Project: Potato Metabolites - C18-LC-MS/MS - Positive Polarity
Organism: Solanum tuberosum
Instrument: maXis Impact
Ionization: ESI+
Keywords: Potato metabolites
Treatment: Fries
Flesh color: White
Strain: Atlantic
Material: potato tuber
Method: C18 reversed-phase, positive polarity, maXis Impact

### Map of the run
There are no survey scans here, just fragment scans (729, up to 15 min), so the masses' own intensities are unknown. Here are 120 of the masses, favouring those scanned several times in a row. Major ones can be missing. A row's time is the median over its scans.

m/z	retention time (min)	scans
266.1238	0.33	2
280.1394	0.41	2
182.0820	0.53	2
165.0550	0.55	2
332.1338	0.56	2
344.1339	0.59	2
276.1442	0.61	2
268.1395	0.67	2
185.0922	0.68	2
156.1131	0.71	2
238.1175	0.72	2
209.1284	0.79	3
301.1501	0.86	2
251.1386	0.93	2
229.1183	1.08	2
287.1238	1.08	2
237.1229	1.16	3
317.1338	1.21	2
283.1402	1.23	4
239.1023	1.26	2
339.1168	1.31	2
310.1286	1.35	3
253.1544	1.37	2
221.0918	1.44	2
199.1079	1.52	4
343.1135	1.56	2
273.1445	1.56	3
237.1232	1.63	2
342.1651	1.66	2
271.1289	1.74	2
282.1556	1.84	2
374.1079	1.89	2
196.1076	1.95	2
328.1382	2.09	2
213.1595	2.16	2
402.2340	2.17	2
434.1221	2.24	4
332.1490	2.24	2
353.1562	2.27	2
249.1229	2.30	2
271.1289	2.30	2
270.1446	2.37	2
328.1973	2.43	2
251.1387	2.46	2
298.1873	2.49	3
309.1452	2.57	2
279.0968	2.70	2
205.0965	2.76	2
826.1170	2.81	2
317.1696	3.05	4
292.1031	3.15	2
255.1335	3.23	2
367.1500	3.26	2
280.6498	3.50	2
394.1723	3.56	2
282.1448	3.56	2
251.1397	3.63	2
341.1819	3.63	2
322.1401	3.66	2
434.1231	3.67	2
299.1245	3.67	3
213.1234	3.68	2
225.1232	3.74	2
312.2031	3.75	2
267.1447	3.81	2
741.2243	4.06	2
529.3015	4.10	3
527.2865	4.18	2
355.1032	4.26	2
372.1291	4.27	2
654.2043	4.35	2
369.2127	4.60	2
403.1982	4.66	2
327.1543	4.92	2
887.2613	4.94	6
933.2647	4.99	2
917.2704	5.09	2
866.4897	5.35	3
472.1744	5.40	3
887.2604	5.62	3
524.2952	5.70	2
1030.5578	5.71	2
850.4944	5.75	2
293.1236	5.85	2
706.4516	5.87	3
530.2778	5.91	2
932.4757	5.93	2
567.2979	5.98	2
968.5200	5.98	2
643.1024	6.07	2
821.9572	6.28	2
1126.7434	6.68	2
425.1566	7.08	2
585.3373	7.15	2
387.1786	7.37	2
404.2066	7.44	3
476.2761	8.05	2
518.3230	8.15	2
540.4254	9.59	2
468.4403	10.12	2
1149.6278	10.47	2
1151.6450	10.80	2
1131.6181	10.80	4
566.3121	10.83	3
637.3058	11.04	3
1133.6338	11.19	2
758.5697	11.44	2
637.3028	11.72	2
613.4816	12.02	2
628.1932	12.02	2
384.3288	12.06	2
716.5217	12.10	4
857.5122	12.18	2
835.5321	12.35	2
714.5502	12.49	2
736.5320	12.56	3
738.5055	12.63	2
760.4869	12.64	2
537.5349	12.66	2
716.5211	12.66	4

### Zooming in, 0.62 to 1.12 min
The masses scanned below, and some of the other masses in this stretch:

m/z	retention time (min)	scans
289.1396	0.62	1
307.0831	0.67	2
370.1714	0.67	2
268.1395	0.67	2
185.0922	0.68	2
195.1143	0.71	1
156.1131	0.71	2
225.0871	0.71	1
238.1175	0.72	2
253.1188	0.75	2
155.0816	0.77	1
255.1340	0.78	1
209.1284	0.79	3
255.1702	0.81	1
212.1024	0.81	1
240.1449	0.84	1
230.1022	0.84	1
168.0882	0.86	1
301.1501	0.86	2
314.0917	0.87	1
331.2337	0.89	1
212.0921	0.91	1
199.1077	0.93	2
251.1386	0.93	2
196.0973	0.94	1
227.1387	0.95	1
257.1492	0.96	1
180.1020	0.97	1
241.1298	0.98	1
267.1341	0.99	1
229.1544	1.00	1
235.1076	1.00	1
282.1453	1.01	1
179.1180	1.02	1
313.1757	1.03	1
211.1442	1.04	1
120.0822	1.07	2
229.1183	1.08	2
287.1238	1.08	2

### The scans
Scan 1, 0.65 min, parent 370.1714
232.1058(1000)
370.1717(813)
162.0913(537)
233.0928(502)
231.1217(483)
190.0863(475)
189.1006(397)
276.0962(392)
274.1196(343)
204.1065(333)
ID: No confident formula. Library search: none.

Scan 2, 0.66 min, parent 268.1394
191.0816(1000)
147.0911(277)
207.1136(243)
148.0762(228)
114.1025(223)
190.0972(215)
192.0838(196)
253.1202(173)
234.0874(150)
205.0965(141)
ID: Ion formula probably C11H18N5O3+. A better scan would help confirm this.
Peak formulas, by exact mass: 114.1025: C5H12N3+ (C6H6N2O3 lost) | 147.0911: C9H11N2+ (C2H7N3O3 lost) | 148.0762: C9H10NO+ (C2H8N4O2 lost) | 190.0972: C10H12N3O+ (CH6N2O2 lost) | 191.0816: C10H11N2O2+ (CH7N3O lost)

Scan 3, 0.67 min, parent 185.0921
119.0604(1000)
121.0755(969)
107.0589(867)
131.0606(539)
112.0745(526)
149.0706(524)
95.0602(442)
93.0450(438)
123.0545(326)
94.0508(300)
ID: Ion C8H13N2O3+, likely [M+H]+ of C8H12N2O3; structure open. Likely class: Diazines.
Ranked candidates for C8H12N2O3 [M+H]+: 4-pyrazin-2-ylbutane-1,2,3-triol, OCC(O)C(O)Cc1cnccn1 0.49 | 3-[3-(hydroxymethyl)pyrazin-2-yl]propane-1,2-diol, OCc1nccnc1CC(O)CO 0.04 | something else 0.47
Peak formulas, by exact mass: 93.0450: C5H5N2+ (C3H8O3 lost) | 94.0508: C2H8NO3+ (C6H5N lost) | 95.0602: C5H7N2+ (C3H6O3 lost) | 112.0745: C6H10NO+ (C2H3NO2 lost) | 119.0604: C7H7N2+ | 121.0755: C7H9N2+ (CH2O2 + H2O lost) | 123.0545: C6H7N2O+ (C2H6O2 lost) | 131.0606: C8H7N2+ (3 H2O lost) | 149.0706: C8H9N2O+ (2 H2O lost)

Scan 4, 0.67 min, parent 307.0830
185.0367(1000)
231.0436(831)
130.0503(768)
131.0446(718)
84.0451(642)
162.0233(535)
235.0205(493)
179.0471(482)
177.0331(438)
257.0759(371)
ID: Small ions: 130.0503 C5H8NO3+, 84.0451 C4H6NO+. Often a marker: 84.0451 (glutamate or glutamine fragment); isomers are possible. No confident formula. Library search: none.

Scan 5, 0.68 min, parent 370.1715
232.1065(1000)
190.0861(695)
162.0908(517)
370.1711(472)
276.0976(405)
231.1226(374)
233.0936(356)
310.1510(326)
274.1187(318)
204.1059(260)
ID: Precursor loses C2H4O2 to 310.1510. Candidate ion formulas, none certain: C18H25N3NaO4+, score 0.09. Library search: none.

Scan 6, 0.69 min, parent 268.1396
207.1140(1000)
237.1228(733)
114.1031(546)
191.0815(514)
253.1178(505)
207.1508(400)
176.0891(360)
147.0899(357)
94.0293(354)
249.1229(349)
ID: Ion formula probably C11H18N5O3+. A better scan would help confirm this.
Peak formulas, by exact mass: 94.0293: C5H4NO+ (C6H14N4O2 lost) | 114.1031: C5H12N3+ (C6H6N2O3 lost) | 191.0815: C10H11N2O2+ (CH7N3O lost) | 237.1228: C10H15N5O2+• | 249.1229: C11H15N5O2+• | 253.1178: C10H15N5O3+•

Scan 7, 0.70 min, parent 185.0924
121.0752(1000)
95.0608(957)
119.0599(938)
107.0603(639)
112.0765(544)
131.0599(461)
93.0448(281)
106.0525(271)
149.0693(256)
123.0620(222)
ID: Ion C8H13N2O3+, likely [M+H]+ of C8H12N2O3; structure open. Likely class: Diazines.
Ranked candidates for C8H12N2O3 [M+H]+: 4-pyrazin-2-ylbutane-1,2,3-triol, OCC(O)C(O)Cc1cnccn1 0.49 | 3-[3-(hydroxymethyl)pyrazin-2-yl]propane-1,2-diol, OCc1nccnc1CC(O)CO 0.04 | something else 0.47
Peak formulas, by exact mass: 93.0448: C5H5N2+ (C3H8O3 lost) | 95.0608: C5H7N2+ (C3H6O3 lost) | 106.0525: C6H6N2+• | 107.0603: C6H7N2+ (C2H6O3 lost) | 112.0765: C6H10NO+ (C2H3NO2 lost) | 119.0599: C7H7N2+ | 121.0752: C7H9N2+ (CH2O2 + H2O lost) | 131.0599: C8H7N2+ (3 H2O lost)

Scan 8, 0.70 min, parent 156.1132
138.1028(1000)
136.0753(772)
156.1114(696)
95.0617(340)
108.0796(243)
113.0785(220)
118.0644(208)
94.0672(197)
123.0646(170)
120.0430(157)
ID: Precursor loses H2O to 138.1028. No confident formula. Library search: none.

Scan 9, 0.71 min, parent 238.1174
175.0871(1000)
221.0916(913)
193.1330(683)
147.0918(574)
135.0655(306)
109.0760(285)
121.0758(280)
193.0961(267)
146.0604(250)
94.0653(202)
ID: Precursor loses NH3 to 221.0916, CH3NO to 193.0961, C5H7NO3 to 109.0760. Small ions: 121.0758 C7H9N2+, 109.0760 C6H9N2+, 94.0653 C6H8N+. No confident formula. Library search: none.

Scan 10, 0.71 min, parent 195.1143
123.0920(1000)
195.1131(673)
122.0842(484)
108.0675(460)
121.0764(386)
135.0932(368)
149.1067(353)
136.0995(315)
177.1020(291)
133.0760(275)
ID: Ion formula probably C10H15N2O2+. A better scan would help confirm this.
Peak formulas, by exact mass: 108.0675: C6H8N2+• | 121.0764: C7H9N2+ (C3H6O2 lost) | 122.0842: C7H10N2+• | 123.0920: C7H11N2+ (C3H4O2 lost) | 133.0760: C8H9N2+ (C2H6O2 lost) | 136.0995: C8H12N2+• | 149.1067: C9H13N2+ (CH2O2 lost) | 177.1020: C10H13N2O+ (H2O lost) | 195.1131: C10H15N2O2+ precursor

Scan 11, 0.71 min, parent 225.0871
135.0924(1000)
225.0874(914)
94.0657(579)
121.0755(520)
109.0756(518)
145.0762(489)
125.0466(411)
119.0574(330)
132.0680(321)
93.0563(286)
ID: Ion C10H13N2O4+, likely [M+H]+ of C10H12N2O4; structure open.
Peak formulas, by exact mass: 93.0563: C6H7N+• | 94.0657: C6H8N+ (C4H5NO4 lost) | 109.0756: C6H9N2+ (C4H4O4 lost) | 121.0755: C7H9N2+ (C3H4O4 lost) | 125.0466: C6H7NO2+• | 132.0680: C8H8N2+• | 135.0924: C8H11N2+ (C2H2O4 lost) | 145.0762: C9H9N2+ (CH4O4 lost) | 225.0874: C10H13N2O4+ precursor

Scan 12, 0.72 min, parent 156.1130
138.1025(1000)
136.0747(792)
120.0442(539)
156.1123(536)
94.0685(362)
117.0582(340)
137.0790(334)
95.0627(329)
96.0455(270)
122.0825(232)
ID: Ion formula probably C7H14N3O+. Some main peaks are unassigned, so the spectrum may be mixed.

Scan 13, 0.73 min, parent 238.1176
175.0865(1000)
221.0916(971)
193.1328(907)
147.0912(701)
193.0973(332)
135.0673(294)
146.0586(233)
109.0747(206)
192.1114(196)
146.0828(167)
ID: Ion formula probably C11H16N3O3+. This ion alone may not settle the call.
Peak formulas, by exact mass: 109.0747: C6H9N2+ (C5H7NO3 lost) | 135.0673: C8H9NO+• | 146.0828: C9H10N2+• | 147.0912: C9H11N2+ (C2H5NO3 lost) | 175.0865: C10H11N2O+ (CH5NO2 lost) | 193.0973: C10H13N2O2+ (CH3NO lost) | 221.0916: C11H13N2O3+ (NH3 lost)

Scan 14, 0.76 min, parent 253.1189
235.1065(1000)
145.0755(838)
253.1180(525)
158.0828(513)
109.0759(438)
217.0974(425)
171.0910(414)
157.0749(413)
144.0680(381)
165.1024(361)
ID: Ion C12H17N2O4+, likely [M+H]+ of C12H16N2O4; structure open.
Ranked candidates for C12H16N2O4 [M+H]+: Palythazine, OCC1Cc2nc3c(nc2CO1)CC(CO)OC3 0.07 | OCC1Cc2nc3c(nc2CO1)COC(CO)C3 0.04 | CC1OCC(O)c2nc3c(nc21)COC(CO)C3 (in silico) 0.03 | something else 0.86
Peak formulas, by exact mass: 109.0759: C6H9N2+ (C6H8O4 lost) | 144.0680: C9H8N2+• | 145.0755: C9H9N2+ (C3H8O4 lost) | 157.0749: C10H9N2+ | 158.0828: C10H10N2+• | 165.1024: C9H13N2O+ (C3H4O3 lost) | 171.0910: C11H11N2+ | 217.0974: C12H13N2O2+ (2 H2O lost) | 235.1065: C12H15N2O3+ (H2O lost) | 253.1180: C12H17N2O4+ precursor

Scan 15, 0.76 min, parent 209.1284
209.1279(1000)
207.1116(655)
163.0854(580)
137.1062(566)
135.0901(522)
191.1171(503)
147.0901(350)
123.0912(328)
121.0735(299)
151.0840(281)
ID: Ion formula probably C11H17N2O2+. A better scan would help confirm this.

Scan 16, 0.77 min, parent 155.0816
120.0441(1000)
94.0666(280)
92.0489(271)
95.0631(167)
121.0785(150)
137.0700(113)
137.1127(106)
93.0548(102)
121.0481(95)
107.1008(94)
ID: Composition C7H11N2O2+; not identified further.
Peak formulas, by exact mass: 92.0489: C6H6N+ (CH5NO2 lost) | 120.0441: C7H6NO+ (H2O + NH3 lost) | 137.0700: C7H9N2O+ (H2O lost)

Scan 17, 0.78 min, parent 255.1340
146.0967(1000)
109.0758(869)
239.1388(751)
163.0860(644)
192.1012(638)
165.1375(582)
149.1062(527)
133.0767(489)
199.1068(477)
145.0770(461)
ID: Ion C12H19N2O4+, likely [M+H]+ of C12H18N2O4; structure open.
Peak formulas, by exact mass: 109.0758: C6H9N2+ (C6H10O4 lost) | 133.0767: C8H9N2+ (C4H10O4 lost) | 145.0770: C9H9N2+ | 146.0967: C10H12N+ (C2H7NO4 lost) | 149.1062: C9H13N2+ (C3H6O4 lost) | 163.0860: C9H11N2O+ (C3H8O3 lost) | 165.1375: C10H17N2+ (C2H2O4 lost) | 192.1012: C11H14NO2+ (CH5NO2 lost) | 199.1068: C9H15N2O3+ (C3H4O lost)

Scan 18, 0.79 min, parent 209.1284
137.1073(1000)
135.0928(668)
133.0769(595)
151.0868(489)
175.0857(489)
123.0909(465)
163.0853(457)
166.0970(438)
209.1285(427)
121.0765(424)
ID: Ion formula probably C11H17N2O2+.
Peak formulas, by exact mass: 121.0765: C7H9N2+ (C4H8O2 lost) | 123.0909: C7H11N2+ (C4H6O2 lost) | 133.0769: C8H9N2+ (C3H8O2 lost) | 135.0928: C8H11N2+ (C3H6O2 lost) | 137.1073: C8H13N2+ (C3H4O2 lost) | 151.0868: C8H11N2O+ (C3H6O lost) | 163.0853: C9H11N2O+ (C2H6O lost) | 175.0857: C10H11N2O+ | 209.1285: C11H17N2O2+ precursor

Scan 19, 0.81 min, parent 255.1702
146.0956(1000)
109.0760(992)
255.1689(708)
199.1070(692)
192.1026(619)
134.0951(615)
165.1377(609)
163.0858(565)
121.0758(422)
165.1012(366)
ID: Precursor loses C4H8 to 199.1070. Candidate ion formulas, none certain: C13H23N2O3+, score 0.54. The first would be C13H22N2O3 as [M+H]+. If C13H23N2O3+: fragment formulas: 199.1070 C9H15N2O3+, 192.1026 C11H14NO2+, 165.1377 C10H17N2+, 165.1012 C9H13N2O+, 146.0956 C10H12N+, 134.0951 C9H12N+, 121.0758 C7H9N2+, 109.0760 C6H9N2+. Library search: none.

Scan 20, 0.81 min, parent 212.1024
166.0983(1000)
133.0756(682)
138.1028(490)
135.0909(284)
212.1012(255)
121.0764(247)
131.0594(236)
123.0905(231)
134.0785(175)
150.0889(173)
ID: Ion C9H14N3O3+, likely [M+H]+ of C9H13N3O3; structure open.
Peak formulas, by exact mass: 121.0764: C7H9N2+ (C2H5NO3 lost) | 123.0905: C7H11N2+ (C2H3NO3 lost) | 131.0594: C8H7N2+ | 133.0756: C8H9N2+ (CH5NO3 lost) | 135.0909: C8H11N2+ (CH3NO3 lost) | 138.1028: C7H12N3+ (C2H2O3 lost) | 166.0983: C8H12N3O+ (CH2O2 lost) | 212.1012: C9H14N3O3+ precursor

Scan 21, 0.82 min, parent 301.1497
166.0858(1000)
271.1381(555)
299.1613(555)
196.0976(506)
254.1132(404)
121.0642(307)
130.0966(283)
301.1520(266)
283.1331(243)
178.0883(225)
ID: Precursor loses CH2O to 271.1381. Small ions: 130.0966 C5H12N3O+. No confident formula. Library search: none.

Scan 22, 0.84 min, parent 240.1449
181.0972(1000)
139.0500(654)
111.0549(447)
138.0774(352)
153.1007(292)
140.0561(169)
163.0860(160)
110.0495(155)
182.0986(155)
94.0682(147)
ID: Small ions: 111.0549 C5H7N2O+. No confident formula. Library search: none.

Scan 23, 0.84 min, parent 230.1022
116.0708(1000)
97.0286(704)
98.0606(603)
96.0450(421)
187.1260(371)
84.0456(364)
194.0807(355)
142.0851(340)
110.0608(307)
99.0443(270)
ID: Ion formula probably C10H16NO5+.
Peak formulas, by exact mass: 96.0450: C5H6NO+ (C5H10O4 lost) | 97.0286: C5H5O2+ (C5H11NO3 lost) | 98.0606: C5H8NO+ (C5H8O4 lost) | 99.0443: C5H7O2+ (C5H9NO3 lost) | 110.0608: C6H8NO+ (C4H8O4 lost) | 116.0708: C5H10NO2+ (C5H6O3 lost) | 142.0851: C7H12NO2+ (C3H4O3 lost) | 194.0807: C10H12NO3+ (2 H2O lost)

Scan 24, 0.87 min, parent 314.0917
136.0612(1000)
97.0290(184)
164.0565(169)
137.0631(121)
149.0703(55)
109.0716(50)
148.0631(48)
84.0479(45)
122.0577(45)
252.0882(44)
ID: [M+H]+ of C11H15N5O4S; best candidate, uncertain: 5'-Deoxy-5'-(methylsulfinyl)adenosine, C[S+]([O-])CC1OC(n2cnc3c(N)ncnc32)C(O)C1O.
Ranked candidates for C11H15N5O4S [M+H]+: 5'-Deoxy-5'-(methylsulfinyl)adenosine, C[S+]([O-])CC1OC(n2cnc3c(N)ncnc32)C(O)C1O 0.50 | something else 0.50
Peak formulas, by exact mass: 97.0290: C5H5O2+ | 149.0703: C8H9N2O+ (C3H7N3O3S lost) | 164.0565: C6H6N5O+ (C5H10O3S lost)

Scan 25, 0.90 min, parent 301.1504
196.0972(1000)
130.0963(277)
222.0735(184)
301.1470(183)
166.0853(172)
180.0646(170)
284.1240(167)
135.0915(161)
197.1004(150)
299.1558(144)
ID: Precursor loses NH3 to 284.1240. Candidate ion formulas, none certain: C12H21N4O5+, score 0.81. The first would be C12H20N4O5 as [M+H]+. If C12H21N4O5+: peaks explained: 284.1240 C12H18N3O5+, 196.0972 C10H14NO3+, 180.0646 C9H10NO3+, 166.0853 C9H12NO2+, 135.0915 C8H11N2+, 130.0963 C5H12N3O+. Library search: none.

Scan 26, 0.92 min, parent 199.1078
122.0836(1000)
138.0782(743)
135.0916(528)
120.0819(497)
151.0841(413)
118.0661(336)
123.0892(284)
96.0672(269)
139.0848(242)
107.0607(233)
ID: Ion C9H15N2O3+, likely [M+H]+ of C9H14N2O3; structure open.
Peak formulas, by exact mass: 107.0607: C6H7N2+ (C3H8O3 lost) | 118.0661: C8H8N+ | 120.0819: C8H10N+ (CH5NO3 lost) | 122.0836: C7H10N2+• | 135.0916: C8H11N2+ (CH2O2 + H2O lost) | 138.0782: C7H10N2O+•

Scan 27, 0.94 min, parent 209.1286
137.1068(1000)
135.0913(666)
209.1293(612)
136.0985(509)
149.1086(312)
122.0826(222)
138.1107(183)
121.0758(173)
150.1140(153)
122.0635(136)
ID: Composition C11H17N2O2+; not identified further.
Peak formulas, by exact mass: 121.0758: C7H9N2+ (C4H8O2 lost) | 122.0826: C7H10N2+• | 135.0913: C8H11N2+ (C3H6O2 lost) | 136.0985: C8H12N2+• | 137.1068: C8H13N2+ (C3H4O2 lost) | 209.1293: C11H17N2O2+ precursor

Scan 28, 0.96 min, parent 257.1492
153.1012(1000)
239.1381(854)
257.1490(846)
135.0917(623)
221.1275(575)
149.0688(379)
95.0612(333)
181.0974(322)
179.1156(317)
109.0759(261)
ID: Ion formula probably C12H21N2O4+.
Ranked candidates for C12H20N2O4 [M+H]+: 4-[5-(3,4-dihydroxybutyl)pyrazin-2-yl]butane-1,2-diol, OCC(O)CCc1cnc(CCC(O)CO)cn1 0.12 | something else 0.88
Peak formulas, by exact mass: 95.0612: C5H7N2+ (C7H14O4 lost) | 109.0759: C6H9N2+ (C6H12O4 lost) | 135.0917: C8H11N2+ (C4H10O4 lost) | 153.1012: C8H13N2O+ (C4H8O3 lost) | 181.0974: C9H13N2O2+ (C3H8O2 lost) | 221.1275: C12H17N2O2+ (2 H2O lost) | 239.1381: C12H19N2O3+ (H2O lost) | 257.1490: C12H21N2O4+ precursor

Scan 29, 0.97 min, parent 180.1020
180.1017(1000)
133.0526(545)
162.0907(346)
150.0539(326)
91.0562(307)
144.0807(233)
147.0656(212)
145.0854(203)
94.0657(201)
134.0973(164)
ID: Ion C10H14NO2+, likely [M+H]+ of C10H13NO2; structure open.
Peak formulas, by exact mass: 94.0657: C6H8N+ (C4H6O2 lost) | 133.0526: C8H7NO+• | 134.0973: C9H12N+ (CH2O2 lost) | 144.0807: C10H10N+ (2 H2O lost) | 150.0539: C8H8NO2+ (C2H6 lost) | 162.0907: C10H12NO+ (H2O lost) | 180.1017: C10H14NO2+ precursor

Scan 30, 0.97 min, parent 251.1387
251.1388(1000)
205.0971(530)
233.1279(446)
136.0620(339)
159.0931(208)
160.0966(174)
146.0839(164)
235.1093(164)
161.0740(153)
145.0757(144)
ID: Ion C13H19N2O3+, likely [M+H]+ of C13H18N2O3; structure open.
Peak formulas, by exact mass: 136.0620: C7H8N2O+• | 145.0757: C9H9N2+ (C4H10O3 lost) | 146.0839: C9H10N2+• | 160.0966: C7H14NO3+ (C6H5N lost) | 205.0971: C11H13N2O2+ (C2H6O lost) | 233.1279: C13H17N2O2+ (H2O lost) | 235.1093: C12H15N2O3+ (CH4 lost) | 251.1388: C13H19N2O3+ precursor

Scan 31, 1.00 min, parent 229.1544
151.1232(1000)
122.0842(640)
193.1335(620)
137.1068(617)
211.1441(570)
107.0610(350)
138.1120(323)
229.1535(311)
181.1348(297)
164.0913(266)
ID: Ion C11H21N2O3+, likely [M+H]+ of C11H20N2O3; structure open.
Peak formulas, by exact mass: 107.0610: C6H7N2+ | 122.0842: C7H10N2+• | 137.1068: C8H13N2+ (C3H8O3 lost) | 151.1232: C9H15N2+ (C2H6O3 lost) | 181.1348: C10H17N2O+ (CH4O2 lost) | 193.1335: C11H17N2O+ (2 H2O lost) | 211.1441: C11H19N2O2+ (H2O lost) | 229.1535: C11H21N2O3+ precursor

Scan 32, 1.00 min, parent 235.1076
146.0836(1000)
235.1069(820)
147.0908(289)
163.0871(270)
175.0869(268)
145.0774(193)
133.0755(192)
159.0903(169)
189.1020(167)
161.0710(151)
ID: Composition C12H15N2O3+; not identified further.
Peak formulas, by exact mass: 133.0755: C8H9N2+ (C4H6O3 lost) | 146.0836: C9H10N2+• | 147.0908: C9H11N2+ (C3H4O3 lost) | 161.0710: C9H9N2O+ (C3H6O2 lost) | 163.0871: C9H11N2O+ (C3H4O2 lost) | 175.0869: C10H11N2O+ (C2H4O2 lost) | 189.1020: C11H13N2O+ (CH2O2 lost) | 235.1069: C12H15N2O3+ precursor

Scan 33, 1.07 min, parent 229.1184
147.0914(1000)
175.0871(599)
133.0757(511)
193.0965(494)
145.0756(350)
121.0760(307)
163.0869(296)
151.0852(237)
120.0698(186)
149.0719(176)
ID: Ion C10H17N2O4+, likely [M+H]+ of C10H16N2O4; structure open. Likely class: Diazines.
Peak formulas, by exact mass: 121.0760: C7H9N2+ (C3H8O4 lost) | 133.0757: C8H9N2+ | 145.0756: C9H9N2+ | 147.0914: C9H11N2+ | 149.0719: C8H9N2O+ | 163.0869: C9H11N2O+ | 175.0871: C10H11N2O+ (3 H2O lost) | 193.0965: C10H13N2O2+ (2 H2O lost)

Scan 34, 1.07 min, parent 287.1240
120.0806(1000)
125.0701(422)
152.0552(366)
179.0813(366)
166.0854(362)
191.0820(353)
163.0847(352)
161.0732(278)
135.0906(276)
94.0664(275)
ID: Ion formula probably C12H19N2O6+.
Peak formulas, by exact mass: 120.0806: C8H10N+ (C4H9NO6 lost) | 125.0701: C6H9N2O+ (C6H10O5 lost) | 135.0906: C8H11N2+ (C4H8O6 lost) | 152.0552: C4H10NO5+ (C8H9NO lost) | 166.0854: C9H12NO2+ (C3H7NO4 lost) | 179.0813: C9H11N2O2+ (C3H8O4 lost) | 191.0820: C10H11N2O2+

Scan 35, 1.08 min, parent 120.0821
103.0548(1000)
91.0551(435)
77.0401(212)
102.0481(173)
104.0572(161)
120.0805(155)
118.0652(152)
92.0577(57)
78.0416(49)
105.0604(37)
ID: Precursor loses NH3 to 103.0548. Small ions: 118.0652 C8H8N+, 103.0548 C8H7+, 91.0551 C7H7+. Often a marker: 91.0551 (benzyl or tropylium); isomers are possible. No confident formula. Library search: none.

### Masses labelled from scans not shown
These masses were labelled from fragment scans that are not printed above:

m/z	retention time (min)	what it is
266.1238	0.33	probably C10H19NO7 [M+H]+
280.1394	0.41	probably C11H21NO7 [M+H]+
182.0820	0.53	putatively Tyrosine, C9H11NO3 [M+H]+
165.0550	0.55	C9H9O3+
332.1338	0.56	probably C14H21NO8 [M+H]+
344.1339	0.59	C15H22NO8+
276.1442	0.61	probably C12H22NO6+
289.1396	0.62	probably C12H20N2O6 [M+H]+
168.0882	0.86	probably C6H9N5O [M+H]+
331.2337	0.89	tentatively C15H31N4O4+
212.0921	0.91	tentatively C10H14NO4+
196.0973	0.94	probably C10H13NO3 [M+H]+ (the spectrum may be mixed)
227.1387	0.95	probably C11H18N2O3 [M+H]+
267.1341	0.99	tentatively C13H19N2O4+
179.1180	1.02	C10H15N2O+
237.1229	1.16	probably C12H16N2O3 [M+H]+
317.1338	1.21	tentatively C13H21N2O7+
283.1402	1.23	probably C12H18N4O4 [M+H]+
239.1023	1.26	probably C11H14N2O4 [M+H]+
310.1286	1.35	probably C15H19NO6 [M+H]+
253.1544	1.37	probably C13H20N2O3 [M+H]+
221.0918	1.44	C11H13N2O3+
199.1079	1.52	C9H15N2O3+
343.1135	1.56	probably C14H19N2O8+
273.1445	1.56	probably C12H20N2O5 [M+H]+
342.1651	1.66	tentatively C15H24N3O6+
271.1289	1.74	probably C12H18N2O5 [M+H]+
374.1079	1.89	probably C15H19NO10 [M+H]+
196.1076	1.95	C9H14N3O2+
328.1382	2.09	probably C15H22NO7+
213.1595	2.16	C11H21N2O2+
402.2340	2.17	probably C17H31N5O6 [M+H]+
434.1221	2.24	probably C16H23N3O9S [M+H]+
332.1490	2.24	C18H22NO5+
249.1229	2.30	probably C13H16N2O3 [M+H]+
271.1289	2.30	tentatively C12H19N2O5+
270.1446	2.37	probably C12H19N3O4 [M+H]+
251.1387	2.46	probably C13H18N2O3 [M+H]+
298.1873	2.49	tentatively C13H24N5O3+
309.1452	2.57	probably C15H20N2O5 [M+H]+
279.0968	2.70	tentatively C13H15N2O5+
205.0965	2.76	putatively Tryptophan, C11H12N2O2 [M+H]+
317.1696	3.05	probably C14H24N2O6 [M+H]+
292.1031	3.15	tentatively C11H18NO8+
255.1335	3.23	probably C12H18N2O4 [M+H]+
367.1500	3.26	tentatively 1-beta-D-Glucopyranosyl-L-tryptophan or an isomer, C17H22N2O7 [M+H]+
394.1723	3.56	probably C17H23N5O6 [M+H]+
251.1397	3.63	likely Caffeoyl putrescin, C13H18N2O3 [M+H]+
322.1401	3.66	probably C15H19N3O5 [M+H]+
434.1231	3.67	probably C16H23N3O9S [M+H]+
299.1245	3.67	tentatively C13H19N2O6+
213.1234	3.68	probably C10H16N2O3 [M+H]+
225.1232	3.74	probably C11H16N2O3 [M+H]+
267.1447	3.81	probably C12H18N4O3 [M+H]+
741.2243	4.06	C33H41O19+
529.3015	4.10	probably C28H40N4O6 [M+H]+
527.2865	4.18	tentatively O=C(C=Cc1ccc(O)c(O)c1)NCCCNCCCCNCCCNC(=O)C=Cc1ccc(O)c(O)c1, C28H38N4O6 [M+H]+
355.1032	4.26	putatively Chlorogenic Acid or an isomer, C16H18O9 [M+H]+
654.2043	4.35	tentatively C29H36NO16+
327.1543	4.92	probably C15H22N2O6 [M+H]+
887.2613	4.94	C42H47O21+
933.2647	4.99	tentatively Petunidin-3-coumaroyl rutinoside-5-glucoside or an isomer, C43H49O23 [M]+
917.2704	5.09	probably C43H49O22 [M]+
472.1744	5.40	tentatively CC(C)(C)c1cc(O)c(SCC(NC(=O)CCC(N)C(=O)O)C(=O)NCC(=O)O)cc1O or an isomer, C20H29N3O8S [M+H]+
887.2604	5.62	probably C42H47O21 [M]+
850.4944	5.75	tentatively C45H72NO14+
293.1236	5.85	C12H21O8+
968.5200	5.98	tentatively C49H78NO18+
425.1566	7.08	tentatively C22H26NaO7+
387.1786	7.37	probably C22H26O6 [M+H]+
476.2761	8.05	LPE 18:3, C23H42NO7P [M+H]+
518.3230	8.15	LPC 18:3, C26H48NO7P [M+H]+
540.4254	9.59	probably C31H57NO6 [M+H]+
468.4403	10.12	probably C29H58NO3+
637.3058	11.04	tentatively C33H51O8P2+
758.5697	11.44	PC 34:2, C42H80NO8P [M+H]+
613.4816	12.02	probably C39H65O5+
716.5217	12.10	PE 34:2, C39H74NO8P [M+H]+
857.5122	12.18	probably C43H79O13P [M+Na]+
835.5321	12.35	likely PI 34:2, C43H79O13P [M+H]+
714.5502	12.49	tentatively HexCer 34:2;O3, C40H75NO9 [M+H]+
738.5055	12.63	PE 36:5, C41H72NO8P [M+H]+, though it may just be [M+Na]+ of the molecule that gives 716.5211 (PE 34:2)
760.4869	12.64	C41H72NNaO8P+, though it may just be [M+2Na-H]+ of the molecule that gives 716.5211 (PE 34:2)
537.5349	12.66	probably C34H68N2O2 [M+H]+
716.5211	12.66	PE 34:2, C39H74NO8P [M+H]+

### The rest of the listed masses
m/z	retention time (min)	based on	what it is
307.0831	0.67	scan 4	unknown
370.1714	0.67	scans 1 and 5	unknown
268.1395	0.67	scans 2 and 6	tentatively C11H18N5O3+
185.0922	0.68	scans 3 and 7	probably C8H12N2O3 [M+H]+
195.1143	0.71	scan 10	tentatively C10H15N2O2+
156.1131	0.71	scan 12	tentatively C7H14N3O+ (the spectrum may be mixed)
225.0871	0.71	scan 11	probably C10H12N2O4 [M+H]+
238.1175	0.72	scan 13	tentatively C11H16N3O3+
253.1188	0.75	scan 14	probably C12H16N2O4 [M+H]+
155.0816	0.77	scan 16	C7H11N2O2+
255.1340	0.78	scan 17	probably C12H18N2O4 [M+H]+
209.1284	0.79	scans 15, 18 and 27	tentatively C11H17N2O2+
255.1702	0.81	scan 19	unknown
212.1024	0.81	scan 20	probably C9H13N3O3 [M+H]+
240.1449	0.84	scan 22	unknown
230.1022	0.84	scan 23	tentatively C10H16NO5+
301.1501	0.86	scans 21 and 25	unknown
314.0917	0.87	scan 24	tentatively 5'-Deoxy-5'-(methylsulfinyl)adenosine, C11H15N5O4S [M+H]+
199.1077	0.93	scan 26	probably C9H14N2O3 [M+H]+
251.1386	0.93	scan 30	probably C13H18N2O3 [M+H]+
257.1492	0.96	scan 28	tentatively C12H21N2O4+
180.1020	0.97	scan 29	probably C10H13NO2 [M+H]+
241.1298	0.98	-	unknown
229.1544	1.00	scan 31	probably C11H20N2O3 [M+H]+
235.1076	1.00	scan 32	C12H15N2O3+
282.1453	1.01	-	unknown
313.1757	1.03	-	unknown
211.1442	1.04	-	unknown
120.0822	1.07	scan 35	unknown
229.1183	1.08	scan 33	probably C10H16N2O4 [M+H]+
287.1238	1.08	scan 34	tentatively C12H19N2O6+
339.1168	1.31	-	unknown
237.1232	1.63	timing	probably [M+H-2H2O]+ of the molecule that gives 273.1445 (C12H20N2O5)
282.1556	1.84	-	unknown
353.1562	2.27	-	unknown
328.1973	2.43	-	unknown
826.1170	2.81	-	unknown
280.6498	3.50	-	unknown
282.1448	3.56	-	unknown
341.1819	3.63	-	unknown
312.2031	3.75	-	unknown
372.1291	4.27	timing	probably [M+NH4]+ of the molecule that gives 355.1032 (putatively Chlorogenic Acid or an isomer)
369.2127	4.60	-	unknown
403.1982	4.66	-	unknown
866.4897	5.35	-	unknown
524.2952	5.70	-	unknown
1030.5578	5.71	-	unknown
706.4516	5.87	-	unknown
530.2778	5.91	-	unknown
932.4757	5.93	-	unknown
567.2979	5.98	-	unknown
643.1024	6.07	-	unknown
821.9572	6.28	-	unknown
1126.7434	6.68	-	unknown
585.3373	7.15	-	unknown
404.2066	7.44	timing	probably [M+NH4]+ of the molecule that gives 387.1786 (C22H26O6)
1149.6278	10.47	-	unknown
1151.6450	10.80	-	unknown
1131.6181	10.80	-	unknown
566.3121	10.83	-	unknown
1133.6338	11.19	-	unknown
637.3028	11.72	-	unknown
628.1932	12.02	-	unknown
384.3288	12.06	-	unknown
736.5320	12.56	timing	probably [M+Na]+ of the molecule that gives 714.5502 (tentatively HexCer 34:2;O3)

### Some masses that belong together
- At 1.56 min, 2 masses probably come from one molecule, C12H20N2O5: 273.1445 [M+H]+ and 237.1232 [M+H-2H2O]+.
- At 4.26 min, 2 masses probably come from one molecule, putatively Chlorogenic Acid or an isomer (C16H18O9): 355.1032 [M+H]+ and 372.1291 [M+NH4]+.
- At 7.37 min, 2 masses probably come from one molecule, C22H26O6: 387.1786 [M+H]+ and 404.2066 [M+NH4]+.
- At 12.49 min, 2 masses probably come from one molecule, tentatively HexCer 34:2;O3 (C40H75NO9): 714.5502 [M+H]+ and 736.5320 [M+Na]+.